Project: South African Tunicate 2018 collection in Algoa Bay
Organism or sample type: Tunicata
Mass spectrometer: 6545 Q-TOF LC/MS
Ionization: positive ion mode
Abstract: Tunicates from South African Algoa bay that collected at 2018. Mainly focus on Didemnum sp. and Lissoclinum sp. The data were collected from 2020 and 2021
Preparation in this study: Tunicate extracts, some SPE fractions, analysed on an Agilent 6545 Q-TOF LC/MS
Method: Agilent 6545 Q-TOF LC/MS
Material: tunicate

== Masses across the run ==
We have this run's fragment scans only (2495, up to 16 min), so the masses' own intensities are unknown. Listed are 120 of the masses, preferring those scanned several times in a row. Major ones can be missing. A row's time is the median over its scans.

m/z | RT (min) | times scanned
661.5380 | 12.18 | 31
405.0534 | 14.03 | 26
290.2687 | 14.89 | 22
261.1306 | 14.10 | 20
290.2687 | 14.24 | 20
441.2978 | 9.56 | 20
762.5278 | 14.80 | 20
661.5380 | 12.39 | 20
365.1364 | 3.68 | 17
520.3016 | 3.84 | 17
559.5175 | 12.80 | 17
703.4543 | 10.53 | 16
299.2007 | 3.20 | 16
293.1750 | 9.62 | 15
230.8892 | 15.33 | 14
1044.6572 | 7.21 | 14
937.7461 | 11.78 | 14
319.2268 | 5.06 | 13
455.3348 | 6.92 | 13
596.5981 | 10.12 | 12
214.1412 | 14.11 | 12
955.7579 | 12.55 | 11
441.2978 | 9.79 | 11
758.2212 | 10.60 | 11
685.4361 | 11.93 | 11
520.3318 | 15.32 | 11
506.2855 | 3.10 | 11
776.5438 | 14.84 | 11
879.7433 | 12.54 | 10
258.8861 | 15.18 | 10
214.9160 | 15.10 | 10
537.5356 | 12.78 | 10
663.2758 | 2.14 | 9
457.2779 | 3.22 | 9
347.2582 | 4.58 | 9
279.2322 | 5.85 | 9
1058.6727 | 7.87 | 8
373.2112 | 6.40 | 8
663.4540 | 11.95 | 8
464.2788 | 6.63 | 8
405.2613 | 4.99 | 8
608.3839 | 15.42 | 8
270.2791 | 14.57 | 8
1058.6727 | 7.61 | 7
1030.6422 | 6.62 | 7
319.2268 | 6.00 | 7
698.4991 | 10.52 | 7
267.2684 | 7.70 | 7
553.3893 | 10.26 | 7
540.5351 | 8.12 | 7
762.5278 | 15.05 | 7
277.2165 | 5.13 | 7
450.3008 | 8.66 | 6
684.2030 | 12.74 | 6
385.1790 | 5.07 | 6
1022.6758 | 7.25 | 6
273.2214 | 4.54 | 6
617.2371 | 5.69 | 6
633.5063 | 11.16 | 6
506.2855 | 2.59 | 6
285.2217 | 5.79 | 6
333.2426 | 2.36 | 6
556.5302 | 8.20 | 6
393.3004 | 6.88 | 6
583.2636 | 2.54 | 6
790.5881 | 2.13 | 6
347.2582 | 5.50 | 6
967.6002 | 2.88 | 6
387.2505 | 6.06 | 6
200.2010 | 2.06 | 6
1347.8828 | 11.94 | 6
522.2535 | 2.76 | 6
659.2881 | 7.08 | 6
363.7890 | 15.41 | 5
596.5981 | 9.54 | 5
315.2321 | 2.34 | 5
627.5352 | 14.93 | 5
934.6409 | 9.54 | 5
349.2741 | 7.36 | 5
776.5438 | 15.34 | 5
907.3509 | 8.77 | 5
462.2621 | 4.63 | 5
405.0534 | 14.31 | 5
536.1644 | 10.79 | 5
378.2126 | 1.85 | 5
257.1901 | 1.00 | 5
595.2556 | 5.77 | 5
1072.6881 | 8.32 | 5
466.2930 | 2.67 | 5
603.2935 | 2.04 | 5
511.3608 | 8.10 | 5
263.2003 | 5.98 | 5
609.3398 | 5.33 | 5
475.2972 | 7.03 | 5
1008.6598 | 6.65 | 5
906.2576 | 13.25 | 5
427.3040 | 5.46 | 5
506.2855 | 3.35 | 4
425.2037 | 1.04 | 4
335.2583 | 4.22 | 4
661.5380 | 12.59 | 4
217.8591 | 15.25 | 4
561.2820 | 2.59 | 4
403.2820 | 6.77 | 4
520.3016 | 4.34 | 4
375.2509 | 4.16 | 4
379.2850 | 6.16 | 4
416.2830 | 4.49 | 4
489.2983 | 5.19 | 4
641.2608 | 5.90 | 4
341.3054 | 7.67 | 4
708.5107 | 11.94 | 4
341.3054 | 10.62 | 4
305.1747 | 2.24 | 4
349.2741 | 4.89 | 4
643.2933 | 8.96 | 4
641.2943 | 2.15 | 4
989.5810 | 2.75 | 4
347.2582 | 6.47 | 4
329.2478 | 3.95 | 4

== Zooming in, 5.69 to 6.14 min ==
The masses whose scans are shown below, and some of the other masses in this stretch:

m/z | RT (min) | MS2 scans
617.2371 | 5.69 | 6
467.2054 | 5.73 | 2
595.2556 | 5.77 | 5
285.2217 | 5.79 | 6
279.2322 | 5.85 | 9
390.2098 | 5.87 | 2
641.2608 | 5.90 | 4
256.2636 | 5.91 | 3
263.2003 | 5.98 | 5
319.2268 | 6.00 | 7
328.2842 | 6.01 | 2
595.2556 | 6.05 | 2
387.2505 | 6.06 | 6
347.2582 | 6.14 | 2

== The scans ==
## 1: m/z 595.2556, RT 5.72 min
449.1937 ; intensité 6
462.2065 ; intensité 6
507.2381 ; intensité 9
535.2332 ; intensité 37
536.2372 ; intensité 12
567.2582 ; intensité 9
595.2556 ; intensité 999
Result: Ion formula probably C34H35N4O6+. A better scan would help confirm this.
Chance of each structure for C34H34N4O6 [M+H]+:
  CC(=O)C1=C(C)C2=NC1=Cc1[nH]c(c(=C(C)O)c1C)=CC1=NC(=CC3=NC(=C2)C(C)=C3CCC(=O)O)C(CCC(=O)O)=C1C: 0.13
  C=C(O)c1c(C)c2[nH]c1=CC1=C(C)C(=C(C)O)C(=N1)C=C1N=C(C=C3N=C(C=2)C(C)=C3CCC(=O)O)C(CCC(=O)O)=C1C: 0.11
  C=CC1=C(C)C(=O)N2CCc3c([nH]c(C=c4[nH]c5c(c4CCC(=O)O)CCC4=C(CC)C(=O)N=C4C=5)c3CCC(=O)O)C=C12: 0.07
  CC(=O)C1=C(C)C2=NC1=CC1=C(C)C(=C(C)O)C(=N1)C=C1N=C(C=c3[nH]c(c(C)c3CCC(=O)O)=C2)C(CCC(=O)O)=C1C: 0.05
  not listed: 0.64
Peak assignments:
  m/z 462.2065 C31H28NO3+
  m/z 507.2381 C31H31N4O3+ loss of C3H4O3
  m/z 535.2332 C32H31N4O4+ loss of C2H4O2
  m/z 567.2582 C33H35N4O5+ loss of CO
  m/z 595.2556 C34H35N4O6+ (precursor)

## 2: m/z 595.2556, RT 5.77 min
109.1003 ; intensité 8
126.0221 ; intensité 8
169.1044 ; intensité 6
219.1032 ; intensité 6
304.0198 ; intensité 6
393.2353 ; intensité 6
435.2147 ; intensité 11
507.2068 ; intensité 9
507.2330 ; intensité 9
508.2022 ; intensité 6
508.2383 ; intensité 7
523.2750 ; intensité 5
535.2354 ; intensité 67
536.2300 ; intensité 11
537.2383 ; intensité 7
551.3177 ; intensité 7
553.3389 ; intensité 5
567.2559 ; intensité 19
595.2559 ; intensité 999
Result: Ion formula probably C34H35N4O6+. A better scan would help confirm this.
Chance of each structure for C34H34N4O6 [M+H]+:
  CC(=O)C1=C(C)C2=NC1=Cc1[nH]c(c(=C(C)O)c1C)=CC1=NC(=CC3=NC(=C2)C(C)=C3CCC(=O)O)C(CCC(=O)O)=C1C: 0.13
  C=C(O)c1c(C)c2[nH]c1=CC1=C(C)C(=C(C)O)C(=N1)C=C1N=C(C=C3N=C(C=2)C(C)=C3CCC(=O)O)C(CCC(=O)O)=C1C: 0.11
  C=CC1=C(C)C(=O)N2CCc3c([nH]c(C=c4[nH]c5c(c4CCC(=O)O)CCC4=C(CC)C(=O)N=C4C=5)c3CCC(=O)O)C=C12: 0.07
  CC(=O)C1=C(C)C2=NC1=CC1=C(C)C(=C(C)O)C(=N1)C=C1N=C(C=c3[nH]c(c(C)c3CCC(=O)O)=C2)C(CCC(=O)O)=C1C: 0.05
  not listed: 0.64
Peak assignments:
  m/z 109.1003 C8H13+
  m/z 535.2354 C32H31N4O4+ loss of C2H4O2
  m/z 536.2300 C33H32N2O5+•
  m/z 595.2559 C34H35N4O6+ (precursor)

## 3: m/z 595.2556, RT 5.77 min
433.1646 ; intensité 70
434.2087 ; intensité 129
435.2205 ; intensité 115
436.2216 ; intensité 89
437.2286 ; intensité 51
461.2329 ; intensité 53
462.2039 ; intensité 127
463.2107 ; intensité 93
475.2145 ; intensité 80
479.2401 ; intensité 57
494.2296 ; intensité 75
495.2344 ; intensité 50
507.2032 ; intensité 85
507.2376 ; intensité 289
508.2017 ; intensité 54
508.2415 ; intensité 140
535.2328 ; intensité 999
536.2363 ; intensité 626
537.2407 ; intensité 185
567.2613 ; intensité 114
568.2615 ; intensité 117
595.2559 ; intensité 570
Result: Ion formula probably C34H35N4O6+. A better scan would help confirm this.
Chance of each structure for C34H34N4O6 [M+H]+:
  CC(=O)C1=C(C)C2=NC1=Cc1[nH]c(c(=C(C)O)c1C)=CC1=NC(=CC3=NC(=C2)C(C)=C3CCC(=O)O)C(CCC(=O)O)=C1C: 0.13
  C=C(O)c1c(C)c2[nH]c1=CC1=C(C)C(=C(C)O)C(=N1)C=C1N=C(C=C3N=C(C=2)C(C)=C3CCC(=O)O)C(CCC(=O)O)=C1C: 0.11
  C=CC1=C(C)C(=O)N2CCc3c([nH]c(C=c4[nH]c5c(c4CCC(=O)O)CCC4=C(CC)C(=O)N=C4C=5)c3CCC(=O)O)C=C12: 0.07
  CC(=O)C1=C(C)C2=NC1=CC1=C(C)C(=C(C)O)C(=N1)C=C1N=C(C=c3[nH]c(c(C)c3CCC(=O)O)=C2)C(CCC(=O)O)=C1C: 0.05
  not listed: 0.64
Peak assignments:
  m/z 435.2205 C30H29NO2+•
  m/z 436.2216 C25H30N3O4+
  m/z 475.2145 C30H27N4O2+
  m/z 507.2032 C30H27N4O4+ loss of C4H8O2
  m/z 507.2376 C31H31N4O3+ loss of C3H4O3
  m/z 535.2328 C32H31N4O4+ loss of C2H4O2
  m/z 567.2613 C33H35N4O5+ loss of CO
  m/z 595.2559 C34H35N4O6+ (precursor)

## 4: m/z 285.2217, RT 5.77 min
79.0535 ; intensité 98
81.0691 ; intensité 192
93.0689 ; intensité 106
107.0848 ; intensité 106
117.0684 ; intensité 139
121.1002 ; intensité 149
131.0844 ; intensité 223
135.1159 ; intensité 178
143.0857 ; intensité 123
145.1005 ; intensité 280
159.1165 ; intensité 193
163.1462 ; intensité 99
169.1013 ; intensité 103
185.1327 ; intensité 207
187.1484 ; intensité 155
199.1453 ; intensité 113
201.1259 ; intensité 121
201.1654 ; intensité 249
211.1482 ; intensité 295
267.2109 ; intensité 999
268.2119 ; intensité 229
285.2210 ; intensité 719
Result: A weak lead: FA 20:5, C20H30O2, [M+H-H2O]+.
Peak assignments:
  m/z 79.0535 C6H7+
  m/z 81.0691 C6H9+
  m/z 93.0689 C7H9+
  m/z 107.0848 C8H11+
  m/z 121.1002 C9H13+
  m/z 135.1159 C10H15+
  m/z 143.0857 C11H11+
  m/z 145.1005 C11H13+
  m/z 159.1165 C12H15+
  m/z 169.1013 C13H13+
  m/z 185.1327 C14H17+
  m/z 187.1484 C14H19+ loss of C6H10O
  m/z 211.1482 C16H19+ loss of C4H10O
  m/z 267.2109 C20H27+ loss of H2O
  m/z 285.2210 C20H29O+ (precursor)

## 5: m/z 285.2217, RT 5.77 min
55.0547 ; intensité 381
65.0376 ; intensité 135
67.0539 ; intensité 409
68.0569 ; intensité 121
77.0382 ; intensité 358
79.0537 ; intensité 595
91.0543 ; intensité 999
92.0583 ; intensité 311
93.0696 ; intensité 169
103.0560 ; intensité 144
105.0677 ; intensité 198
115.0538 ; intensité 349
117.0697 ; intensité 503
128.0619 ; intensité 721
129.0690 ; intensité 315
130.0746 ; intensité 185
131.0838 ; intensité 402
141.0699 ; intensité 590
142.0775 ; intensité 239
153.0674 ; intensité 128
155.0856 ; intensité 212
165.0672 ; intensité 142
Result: Ion formula probably C20H29O+.
Peak assignments:
  m/z 55.0547 C4H7+
  m/z 65.0376 C5H5+
  m/z 67.0539 C5H7+
  m/z 77.0382 C6H5+
  m/z 79.0537 C6H7+
  m/z 91.0543 C7H7+
  m/z 93.0696 C7H9+
  m/z 115.0538 C9H7+
  m/z 117.0697 C9H9+
  m/z 128.0619 C10H8+•
  m/z 129.0690 C10H9+
  m/z 141.0699 C11H9+
  m/z 142.0775 C11H10+•
  m/z 155.0856 C12H11+

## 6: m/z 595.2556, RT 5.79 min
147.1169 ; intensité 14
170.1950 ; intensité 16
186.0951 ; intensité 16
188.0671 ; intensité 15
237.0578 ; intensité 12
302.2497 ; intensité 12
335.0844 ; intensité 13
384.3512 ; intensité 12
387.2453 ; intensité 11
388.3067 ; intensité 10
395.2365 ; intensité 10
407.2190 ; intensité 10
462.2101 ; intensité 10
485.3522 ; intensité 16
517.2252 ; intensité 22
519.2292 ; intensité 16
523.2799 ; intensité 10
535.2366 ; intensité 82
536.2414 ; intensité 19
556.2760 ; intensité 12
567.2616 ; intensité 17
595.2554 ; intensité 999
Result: Ion formula probably C34H35N4O6+.
Chance of each structure for C34H34N4O6 [M+H]+:
  C=CC1=C(C)C(=O)N2CCc3c([nH]c(C=c4[nH]c5c(c4CCC(=O)O)CCC4=C(CC)C(=O)N=C4C=5)c3CCC(=O)O)C=C12: 0.13
  C=C(O)c1c(C)c2[nH]c1=CC1=C(C)C(=C(C)O)C(=N1)C=C1N=C(C=C3N=C(C=2)C(C)=C3CCC(=O)O)C(CCC(=O)O)=C1C: 0.03
  not listed: 0.84
Peak assignments:
  m/z 147.1169 C11H15+
  m/z 188.0671 C6H10N3O4+
  m/z 395.2365 C29H31O+
  m/z 517.2252 C32H29N4O3+ loss of C2H6O3
  m/z 519.2292 C33H31N2O4+ loss of CH4N2O2
  m/z 535.2366 C32H31N4O4+ loss of C2H4O2
  m/z 567.2616 C33H35N4O5+ loss of CO
  m/z 595.2554 C34H35N4O6+ (precursor)

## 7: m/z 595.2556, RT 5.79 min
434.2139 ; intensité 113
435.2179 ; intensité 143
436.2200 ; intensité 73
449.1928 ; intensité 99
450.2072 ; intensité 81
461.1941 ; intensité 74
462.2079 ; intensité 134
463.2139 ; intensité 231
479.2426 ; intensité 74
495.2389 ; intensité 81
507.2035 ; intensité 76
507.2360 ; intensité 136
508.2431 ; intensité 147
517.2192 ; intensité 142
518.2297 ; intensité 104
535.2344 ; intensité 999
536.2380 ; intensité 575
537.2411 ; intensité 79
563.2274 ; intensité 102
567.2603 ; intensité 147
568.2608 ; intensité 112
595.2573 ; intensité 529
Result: Ion formula probably C34H35N4O6+. Likely class: Tetrapyrroles and derivatives.
Chance of each structure for C34H34N4O6 [M+H]+:
  CC(=O)C1=C(C)C2=NC1=Cc1[nH]c(c(=C(C)O)c1C)=CC1=NC(=CC3=NC(=C2)C(C)=C3CCC(=O)O)C(CCC(=O)O)=C1C: 0.18
  C=C(O)c1c(C)c2[nH]c1=CC1=C(C)C(=C(C)O)C(=N1)C=C1N=C(C=C3N=C(C=2)C(C)=C3CCC(=O)O)C(CCC(=O)O)=C1C: 0.16
  C=CC1=C(C)C(=O)N2CCc3c([nH]c(C=c4[nH]c5c(c4CCC(=O)O)CCC4=C(CC)C(=O)N=C4C=5)c3CCC(=O)O)C=C12: 0.10
  CC(=O)C1=C(C)C2=NC1=CC1=C(C)C(=C(C)O)C(=N1)C=C1N=C(C=c3[nH]c(c(C)c3CCC(=O)O)=C2)C(CCC(=O)O)=C1C: 0.06
  not listed: 0.50
Peak assignments:
  m/z 450.2072 C30H28NO3+
  m/z 462.2079 C31H28NO3+
  m/z 463.2139 C29H27N4O2+
  m/z 495.2389 C30H31N4O3+
  m/z 507.2035 C30H27N4O4+ loss of C4H8O2
  m/z 517.2192 C29H31N3O6+•
  m/z 535.2344 C32H31N4O4+ loss of C2H4O2
  m/z 563.2274 C33H31N4O5+ loss of CH4O
  m/z 567.2603 C33H35N4O5+ loss of CO
  m/z 595.2573 C34H35N4O6+ (precursor)

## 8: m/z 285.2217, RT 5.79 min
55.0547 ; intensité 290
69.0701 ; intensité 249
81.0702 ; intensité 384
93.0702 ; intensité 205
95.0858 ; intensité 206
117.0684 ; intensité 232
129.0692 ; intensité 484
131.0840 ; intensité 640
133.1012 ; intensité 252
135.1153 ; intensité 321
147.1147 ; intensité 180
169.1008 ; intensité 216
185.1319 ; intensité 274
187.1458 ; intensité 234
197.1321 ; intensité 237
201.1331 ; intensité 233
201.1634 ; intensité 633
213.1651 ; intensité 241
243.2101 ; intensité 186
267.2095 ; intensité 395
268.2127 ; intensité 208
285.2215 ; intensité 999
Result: Composition C20H29O+; not identified further.

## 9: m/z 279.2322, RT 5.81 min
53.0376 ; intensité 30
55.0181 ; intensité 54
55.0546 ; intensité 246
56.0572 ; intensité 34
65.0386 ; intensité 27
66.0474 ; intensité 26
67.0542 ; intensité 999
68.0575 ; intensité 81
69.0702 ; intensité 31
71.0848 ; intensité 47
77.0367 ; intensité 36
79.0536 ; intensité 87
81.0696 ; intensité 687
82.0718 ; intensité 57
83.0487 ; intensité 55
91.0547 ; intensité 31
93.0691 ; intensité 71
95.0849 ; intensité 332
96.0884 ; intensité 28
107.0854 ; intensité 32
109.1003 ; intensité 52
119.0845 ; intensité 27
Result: Composition C18H31O2+; not identified further. Likely class: Fatty Acyls.
Peak assignments:
  m/z 55.0181 C3H3O+
  m/z 55.0546 C4H7+
  m/z 67.0542 C5H7+
  m/z 71.0848 C5H11+
  m/z 79.0536 C6H7+
  m/z 81.0696 C6H9+
  m/z 83.0487 C5H7O+
  m/z 93.0691 C7H9+
  m/z 95.0849 C7H11+
  m/z 109.1003 C8H13+

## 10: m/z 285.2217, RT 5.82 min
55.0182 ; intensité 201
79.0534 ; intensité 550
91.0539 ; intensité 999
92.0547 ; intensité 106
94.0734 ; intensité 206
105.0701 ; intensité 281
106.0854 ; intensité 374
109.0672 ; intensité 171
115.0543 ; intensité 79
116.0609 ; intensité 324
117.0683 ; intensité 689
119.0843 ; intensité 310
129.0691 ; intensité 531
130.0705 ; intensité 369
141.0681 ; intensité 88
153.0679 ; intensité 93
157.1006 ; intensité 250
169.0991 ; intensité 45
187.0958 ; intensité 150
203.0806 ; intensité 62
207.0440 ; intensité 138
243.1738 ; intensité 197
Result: Composition C20H29O+; not identified further.
Peak assignments:
  m/z 55.0182 C3H3O+
  m/z 79.0534 C6H7+
  m/z 91.0539 C7H7+
  m/z 105.0701 C8H9+
  m/z 115.0543 C9H7+
  m/z 129.0691 C10H9+
  m/z 157.1006 C12H13+
  m/z 243.1738 C17H23O+ loss of C3H6

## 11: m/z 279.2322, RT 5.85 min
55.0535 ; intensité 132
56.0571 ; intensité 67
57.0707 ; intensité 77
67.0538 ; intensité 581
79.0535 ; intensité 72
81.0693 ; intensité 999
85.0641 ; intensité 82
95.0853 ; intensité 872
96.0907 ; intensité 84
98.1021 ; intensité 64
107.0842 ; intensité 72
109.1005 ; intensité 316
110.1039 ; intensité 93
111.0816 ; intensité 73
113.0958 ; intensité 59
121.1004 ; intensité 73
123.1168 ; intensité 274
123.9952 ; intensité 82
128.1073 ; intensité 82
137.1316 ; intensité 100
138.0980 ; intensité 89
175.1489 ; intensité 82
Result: Composition C18H31O2+; not identified further. Likely class: Fatty Acyls.
Peak assignments:
  m/z 55.0535 C4H7+
  m/z 57.0707 C4H9+
  m/z 67.0538 C5H7+
  m/z 79.0535 C6H7+
  m/z 81.0693 C6H9+
  m/z 85.0641 C5H9O+
  m/z 95.0853 C7H11+
  m/z 109.1005 C8H13+
  m/z 113.0958 C7H13O+
  m/z 121.1004 C9H13+
  m/z 123.1168 C9H15+
  m/z 137.1316 C10H17+
  m/z 175.1489 C13H19+

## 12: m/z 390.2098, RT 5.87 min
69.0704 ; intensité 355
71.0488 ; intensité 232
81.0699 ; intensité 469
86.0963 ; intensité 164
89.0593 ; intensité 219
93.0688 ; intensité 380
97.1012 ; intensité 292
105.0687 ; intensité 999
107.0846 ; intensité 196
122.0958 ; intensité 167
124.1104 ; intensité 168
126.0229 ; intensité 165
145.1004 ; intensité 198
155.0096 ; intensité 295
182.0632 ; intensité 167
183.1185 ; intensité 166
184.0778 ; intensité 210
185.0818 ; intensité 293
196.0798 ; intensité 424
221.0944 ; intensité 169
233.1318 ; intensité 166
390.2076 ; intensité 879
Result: Low-mass fragments fit 145.1004 C11H13+, 122.0958 C8H12N+, 107.0846 C8H11+, 97.1012 C7H13+, 89.0593 C4H9O2+, 86.0963 C5H12N+, 81.0699 C6H9+, 69.0704 C5H9+. Commonly read as 89.0593 (polyethylene glycol unit), 86.0963 (leucine or isoleucine immonium), though other structures fit.

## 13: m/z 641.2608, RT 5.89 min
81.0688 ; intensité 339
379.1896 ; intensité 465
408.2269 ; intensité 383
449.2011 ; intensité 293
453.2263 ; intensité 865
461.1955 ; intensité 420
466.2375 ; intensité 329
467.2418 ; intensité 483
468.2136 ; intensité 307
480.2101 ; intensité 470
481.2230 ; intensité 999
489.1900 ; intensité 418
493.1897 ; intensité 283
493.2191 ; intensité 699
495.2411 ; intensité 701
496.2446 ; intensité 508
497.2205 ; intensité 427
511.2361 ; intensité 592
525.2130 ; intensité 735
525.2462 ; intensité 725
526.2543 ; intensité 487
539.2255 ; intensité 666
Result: Likely formula C35H36N4O8 ([M+H]+, ion C35H37N4O8+). Likely class: Tetrapyrroles and derivatives. A better scan would help confirm this.
Peak assignments:
  m/z 81.0688 C6H9+
  m/z 408.2269 C24H30N3O3+
  m/z 466.2375 C31H32NO3+
  m/z 468.2136 C25H30N3O6+
  m/z 480.2101 C26H30N3O6+
  m/z 493.1897 C34H25N2O2+
  m/z 493.2191 C29H33O7+
  m/z 495.2411 C30H31N4O3+
  m/z 511.2361 C30H31N4O4+
  m/z 525.2130 C30H29N4O5+
  m/z 526.2543 C31H34N4O4+•

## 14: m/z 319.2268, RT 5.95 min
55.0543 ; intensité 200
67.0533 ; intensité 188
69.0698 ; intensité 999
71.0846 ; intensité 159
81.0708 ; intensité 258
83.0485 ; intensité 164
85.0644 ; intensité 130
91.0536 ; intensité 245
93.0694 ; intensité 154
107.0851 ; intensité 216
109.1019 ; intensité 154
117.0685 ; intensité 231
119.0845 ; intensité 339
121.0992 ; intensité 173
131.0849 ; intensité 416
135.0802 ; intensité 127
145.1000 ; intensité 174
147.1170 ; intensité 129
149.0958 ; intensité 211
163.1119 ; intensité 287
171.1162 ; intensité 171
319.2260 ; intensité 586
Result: Composition C20H31O3+; not identified further.
Peak assignments:
  m/z 55.0543 C4H7+
  m/z 67.0533 C5H7+
  m/z 69.0698 C5H9+
  m/z 71.0846 C5H11+
  m/z 81.0708 C6H9+
  m/z 83.0485 C5H7O+
  m/z 85.0644 C5H9O+
  m/z 91.0536 C7H7+
  m/z 93.0694 C7H9+
  m/z 107.0851 C8H11+
  m/z 109.1019 C8H13+
  m/z 119.0845 C9H11+
  m/z 131.0849 C10H11+
  m/z 135.0802 C9H11O+
  m/z 147.1170 C11H15+
  m/z 149.0958 C10H13O+
  m/z 163.1119 C11H15O+
  m/z 171.1162 C13H15+
  m/z 319.2260 C20H31O3+ (precursor)

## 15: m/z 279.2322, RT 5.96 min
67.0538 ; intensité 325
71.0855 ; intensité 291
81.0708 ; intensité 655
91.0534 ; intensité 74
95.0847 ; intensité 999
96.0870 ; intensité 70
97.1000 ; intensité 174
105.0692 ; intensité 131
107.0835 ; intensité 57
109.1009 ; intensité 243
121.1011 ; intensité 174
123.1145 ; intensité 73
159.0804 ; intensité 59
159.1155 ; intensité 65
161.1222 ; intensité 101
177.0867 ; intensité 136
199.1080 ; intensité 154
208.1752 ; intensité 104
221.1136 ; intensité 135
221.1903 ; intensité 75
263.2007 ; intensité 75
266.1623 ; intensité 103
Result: Composition C18H31O2+; not identified further.
Peak assignments:
  m/z 67.0538 C5H7+
  m/z 71.0855 C5H11+
  m/z 81.0708 C6H9+
  m/z 91.0534 C7H7+
  m/z 95.0847 C7H11+
  m/z 105.0692 C8H9+
  m/z 109.1009 C8H13+
  m/z 121.1011 C9H13+
  m/z 221.1903 C15H25O+ loss of C3H6O
  m/z 263.2007 C17H27O2+ loss of CH4

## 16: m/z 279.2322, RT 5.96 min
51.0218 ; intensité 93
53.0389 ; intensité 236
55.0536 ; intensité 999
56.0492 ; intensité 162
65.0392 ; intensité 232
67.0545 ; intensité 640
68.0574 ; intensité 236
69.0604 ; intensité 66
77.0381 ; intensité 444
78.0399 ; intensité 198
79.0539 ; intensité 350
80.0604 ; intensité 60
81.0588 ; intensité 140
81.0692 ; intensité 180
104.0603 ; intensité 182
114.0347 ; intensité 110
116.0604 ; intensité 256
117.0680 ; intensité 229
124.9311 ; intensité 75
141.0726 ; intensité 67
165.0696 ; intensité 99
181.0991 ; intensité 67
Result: Composition C18H31O2+; not identified further.
Peak assignments:
  m/z 53.0389 C4H5+
  m/z 55.0536 C4H7+
  m/z 65.0392 C5H5+
  m/z 67.0545 C5H7+
  m/z 77.0381 C6H5+
  m/z 79.0539 C6H7+
  m/z 81.0692 C6H9+

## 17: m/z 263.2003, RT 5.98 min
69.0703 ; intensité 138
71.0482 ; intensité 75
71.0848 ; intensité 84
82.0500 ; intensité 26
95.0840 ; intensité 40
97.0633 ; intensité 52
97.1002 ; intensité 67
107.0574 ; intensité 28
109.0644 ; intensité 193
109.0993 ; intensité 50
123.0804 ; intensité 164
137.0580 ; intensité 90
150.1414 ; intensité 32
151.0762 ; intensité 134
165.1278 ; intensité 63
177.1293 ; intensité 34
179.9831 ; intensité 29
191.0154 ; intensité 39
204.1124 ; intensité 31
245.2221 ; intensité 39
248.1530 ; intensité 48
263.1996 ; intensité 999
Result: Ion formula probably C17H27O2+.
Peak assignments:
  m/z 69.0703 C5H9+
  m/z 71.0482 C4H7O+
  m/z 71.0848 C5H11+
  m/z 97.1002 C7H13+
  m/z 109.0644 C7H9O+
  m/z 123.0804 C8H11O+
  m/z 151.0762 C9H11O2+
  m/z 165.1278 C11H17O+ loss of C6H10O
  m/z 263.1996 C17H27O2+ (precursor)

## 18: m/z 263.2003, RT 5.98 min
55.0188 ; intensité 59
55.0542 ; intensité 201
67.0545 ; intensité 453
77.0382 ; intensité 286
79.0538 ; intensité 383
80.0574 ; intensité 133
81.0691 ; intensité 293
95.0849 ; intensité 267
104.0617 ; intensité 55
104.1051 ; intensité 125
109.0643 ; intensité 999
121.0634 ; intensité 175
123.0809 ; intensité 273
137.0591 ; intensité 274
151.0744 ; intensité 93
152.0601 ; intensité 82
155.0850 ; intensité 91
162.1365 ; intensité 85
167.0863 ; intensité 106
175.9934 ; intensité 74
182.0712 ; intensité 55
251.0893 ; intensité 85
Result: Composition C17H27O2+; not identified further.
Peak assignments:
  m/z 55.0542 C4H7+
  m/z 67.0545 C5H7+
  m/z 77.0382 C6H5+
  m/z 79.0538 C6H7+
  m/z 81.0691 C6H9+
  m/z 95.0849 C7H11+
  m/z 109.0643 C7H9O+
  m/z 123.0809 C8H11O+
  m/z 137.0591 C8H9O2+
  m/z 151.0744 C9H11O2+

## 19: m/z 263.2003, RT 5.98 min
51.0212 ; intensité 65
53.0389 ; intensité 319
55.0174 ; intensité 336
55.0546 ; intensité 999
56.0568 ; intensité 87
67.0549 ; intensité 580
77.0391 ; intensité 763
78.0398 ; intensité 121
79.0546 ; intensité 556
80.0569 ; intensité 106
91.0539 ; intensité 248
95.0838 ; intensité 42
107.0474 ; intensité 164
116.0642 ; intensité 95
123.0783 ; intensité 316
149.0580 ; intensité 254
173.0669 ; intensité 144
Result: Composition C17H27O2+; not identified further.
Peak assignments:
  m/z 53.0389 C4H5+
  m/z 55.0174 C3H3O+
  m/z 55.0546 C4H7+
  m/z 67.0549 C5H7+
  m/z 77.0391 C6H5+
  m/z 79.0546 C6H7+
  m/z 91.0539 C7H7+

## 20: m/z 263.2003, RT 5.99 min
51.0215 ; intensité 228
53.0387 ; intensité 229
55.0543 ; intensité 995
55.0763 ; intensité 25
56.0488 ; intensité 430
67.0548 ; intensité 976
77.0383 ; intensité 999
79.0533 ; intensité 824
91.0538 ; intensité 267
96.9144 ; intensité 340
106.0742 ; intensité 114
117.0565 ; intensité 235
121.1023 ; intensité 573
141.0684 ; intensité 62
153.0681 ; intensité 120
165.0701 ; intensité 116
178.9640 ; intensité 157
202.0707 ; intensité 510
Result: Composition C17H27O2+; not identified further.
Peak assignments:
  m/z 53.0387 C4H5+
  m/z 55.0543 C4H7+
  m/z 67.0548 C5H7+
  m/z 77.0383 C6H5+
  m/z 79.0533 C6H7+
  m/z 91.0538 C7H7+

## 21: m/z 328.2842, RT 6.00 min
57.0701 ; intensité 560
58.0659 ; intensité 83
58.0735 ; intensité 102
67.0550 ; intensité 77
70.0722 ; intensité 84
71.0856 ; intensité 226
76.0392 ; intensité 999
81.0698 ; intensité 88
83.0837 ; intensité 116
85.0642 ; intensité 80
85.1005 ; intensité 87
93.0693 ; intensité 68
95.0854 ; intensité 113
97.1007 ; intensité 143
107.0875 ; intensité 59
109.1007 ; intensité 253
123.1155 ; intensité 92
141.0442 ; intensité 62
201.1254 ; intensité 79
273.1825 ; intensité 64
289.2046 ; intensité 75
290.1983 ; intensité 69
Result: Likely formula C19H37NO3 ([M+H]+, ion C19H38NO3+). Likely class: Carboxylic acids and derivatives.
Chance of each structure for C19H37NO3 [M+H]+:
  Margaroylglycine, CCCCCCCCCCCCCCCCC(=O)NCC(=O)O: 0.21
  not listed: 0.79
Peak assignments:
  m/z 57.0701 C4H9+
  m/z 58.0659 C3H8N+
  m/z 67.0550 C5H7+
  m/z 71.0856 C5H11+
  m/z 76.0392 C2H6NO2+
  m/z 81.0698 C6H9+
  m/z 85.0642 C5H9O+
  m/z 85.1005 C6H13+
  m/z 93.0693 C7H9+
  m/z 95.0854 C7H11+
  m/z 97.1007 C7H13+
  m/z 109.1007 C8H13+

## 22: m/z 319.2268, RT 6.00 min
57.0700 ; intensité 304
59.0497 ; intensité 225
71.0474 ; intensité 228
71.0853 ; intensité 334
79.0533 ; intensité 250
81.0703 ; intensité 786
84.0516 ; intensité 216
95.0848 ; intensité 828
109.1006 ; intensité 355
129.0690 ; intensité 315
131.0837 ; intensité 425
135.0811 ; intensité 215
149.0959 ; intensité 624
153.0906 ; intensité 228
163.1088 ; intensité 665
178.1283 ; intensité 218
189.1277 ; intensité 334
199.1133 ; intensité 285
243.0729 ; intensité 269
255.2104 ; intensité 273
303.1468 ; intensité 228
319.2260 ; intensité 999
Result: Composition C20H31O3+; not identified further.
Peak assignments:
  m/z 57.0700 C4H9+
  m/z 59.0497 C3H7O+
  m/z 71.0853 C5H11+
  m/z 79.0533 C6H7+
  m/z 81.0703 C6H9+
  m/z 95.0848 C7H11+
  m/z 109.1006 C8H13+
  m/z 129.0690 C10H9+
  m/z 135.0811 C9H11O+
  m/z 149.0959 C10H13O+
  m/z 153.0906 C9H13O2+
  m/z 189.1277 C13H17O+
  m/z 255.2104 C19H27+ loss of CH2O2 + H2O
  m/z 319.2260 C20H31O3+ (precursor)

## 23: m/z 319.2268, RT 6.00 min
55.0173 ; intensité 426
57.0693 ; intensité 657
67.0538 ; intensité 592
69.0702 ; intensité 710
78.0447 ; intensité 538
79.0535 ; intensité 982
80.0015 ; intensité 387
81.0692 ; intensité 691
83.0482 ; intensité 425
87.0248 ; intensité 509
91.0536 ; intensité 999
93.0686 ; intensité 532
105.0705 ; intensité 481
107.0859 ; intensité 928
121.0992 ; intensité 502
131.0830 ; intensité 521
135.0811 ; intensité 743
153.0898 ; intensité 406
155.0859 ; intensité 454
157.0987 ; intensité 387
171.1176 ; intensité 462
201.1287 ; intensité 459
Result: Composition C20H31O3+; not identified further.
Peak assignments:
  m/z 55.0173 C3H3O+
  m/z 57.0693 C4H9+
  m/z 67.0538 C5H7+
  m/z 69.0702 C5H9+
  m/z 79.0535 C6H7+
  m/z 81.0692 C6H9+
  m/z 83.0482 C5H7O+
  m/z 91.0536 C7H7+
  m/z 105.0705 C8H9+
  m/z 107.0859 C8H11+
  m/z 135.0811 C9H11O+
  m/z 155.0859 C12H11+
  m/z 171.1176 C13H15+

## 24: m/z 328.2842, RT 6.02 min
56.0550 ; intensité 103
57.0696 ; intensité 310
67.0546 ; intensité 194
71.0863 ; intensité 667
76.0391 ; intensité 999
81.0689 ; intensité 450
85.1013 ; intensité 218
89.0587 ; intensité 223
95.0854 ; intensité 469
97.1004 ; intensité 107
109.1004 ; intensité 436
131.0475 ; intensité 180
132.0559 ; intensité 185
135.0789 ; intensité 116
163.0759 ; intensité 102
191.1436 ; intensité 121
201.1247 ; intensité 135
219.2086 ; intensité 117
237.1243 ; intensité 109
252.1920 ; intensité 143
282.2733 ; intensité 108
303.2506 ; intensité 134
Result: [M+H]+ of C19H37NO3; a weak lead is Margaroylglycine, CCCCCCCCCCCCCCCCC(=O)NCC(=O)O or something close to it. Likely class: Carboxylic acids and derivatives.
Chance of each structure for C19H37NO3 [M+H]+:
  Margaroylglycine, CCCCCCCCCCCCCCCCC(=O)NCC(=O)O: 0.43
  not listed: 0.57
Peak assignments:
  m/z 57.0696 C4H9+
  m/z 67.0546 C5H7+
  m/z 71.0863 C5H11+
  m/z 76.0391 C2H6NO2+
  m/z 81.0689 C6H9+
  m/z 85.1013 C6H13+
  m/z 95.0854 C7H11+
  m/z 97.1004 C7H13+
  m/z 109.1004 C8H13+

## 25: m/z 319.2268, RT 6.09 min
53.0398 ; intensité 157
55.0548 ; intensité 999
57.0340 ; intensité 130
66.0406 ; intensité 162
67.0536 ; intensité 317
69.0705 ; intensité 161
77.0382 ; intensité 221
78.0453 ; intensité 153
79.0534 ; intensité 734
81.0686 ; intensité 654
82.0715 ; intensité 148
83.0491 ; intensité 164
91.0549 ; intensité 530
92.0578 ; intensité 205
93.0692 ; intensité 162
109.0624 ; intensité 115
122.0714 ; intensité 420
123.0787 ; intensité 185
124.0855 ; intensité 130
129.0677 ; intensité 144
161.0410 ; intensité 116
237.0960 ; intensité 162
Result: Composition C20H31O3+; not identified further.
Peak assignments:
  m/z 55.0548 C4H7+
  m/z 57.0340 C3H5O+
  m/z 67.0536 C5H7+
  m/z 69.0705 C5H9+
  m/z 77.0382 C6H5+
  m/z 79.0534 C6H7+
  m/z 83.0491 C5H7O+
  m/z 91.0549 C7H7+
  m/z 93.0692 C7H9+

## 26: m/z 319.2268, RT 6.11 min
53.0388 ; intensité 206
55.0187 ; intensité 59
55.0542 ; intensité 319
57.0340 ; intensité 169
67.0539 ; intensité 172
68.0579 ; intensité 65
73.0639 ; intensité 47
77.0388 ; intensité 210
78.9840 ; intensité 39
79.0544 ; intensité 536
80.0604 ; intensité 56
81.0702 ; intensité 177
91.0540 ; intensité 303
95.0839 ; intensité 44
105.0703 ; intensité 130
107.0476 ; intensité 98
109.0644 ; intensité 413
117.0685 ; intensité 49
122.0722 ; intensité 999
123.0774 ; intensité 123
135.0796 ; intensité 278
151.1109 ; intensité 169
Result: Likely formula C20H30O3 ([M+H]+, ion C20H31O3+).
Peak assignments:
  m/z 53.0388 C4H5+
  m/z 55.0187 C3H3O+
  m/z 55.0542 C4H7+
  m/z 57.0340 C3H5O+
  m/z 67.0539 C5H7+
  m/z 73.0639 C4H9O+
  m/z 77.0388 C6H5+
  m/z 79.0544 C6H7+
  m/z 81.0702 C6H9+
  m/z 91.0540 C7H7+
  m/z 105.0703 C8H9+
  m/z 109.0644 C7H9O+
  m/z 122.0722 C8H10O+•
  m/z 135.0796 C9H11O+
  m/z 151.1109 C10H15O+

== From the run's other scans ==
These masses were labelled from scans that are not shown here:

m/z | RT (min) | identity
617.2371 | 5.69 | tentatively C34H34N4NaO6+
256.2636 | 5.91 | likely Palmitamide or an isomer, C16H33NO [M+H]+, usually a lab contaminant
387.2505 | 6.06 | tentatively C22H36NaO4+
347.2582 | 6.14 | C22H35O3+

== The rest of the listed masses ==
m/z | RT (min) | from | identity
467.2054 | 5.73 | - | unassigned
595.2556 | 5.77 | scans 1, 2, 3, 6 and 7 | tentatively C34H35N4O6+
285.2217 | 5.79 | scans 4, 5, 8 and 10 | tentatively FA 20:5, C20H30O2 [M+H-H2O]+
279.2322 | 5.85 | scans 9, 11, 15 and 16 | C18H31O2+
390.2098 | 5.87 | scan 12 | unassigned
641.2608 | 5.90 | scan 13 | probably C35H36N4O8 [M+H]+
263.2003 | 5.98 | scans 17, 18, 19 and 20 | tentatively C17H27O2+
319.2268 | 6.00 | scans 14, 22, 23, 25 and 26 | probably C20H30O3 [M+H]+
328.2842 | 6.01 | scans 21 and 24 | tentatively Margaroylglycine or an isomer, C19H37NO3 [M+H]+
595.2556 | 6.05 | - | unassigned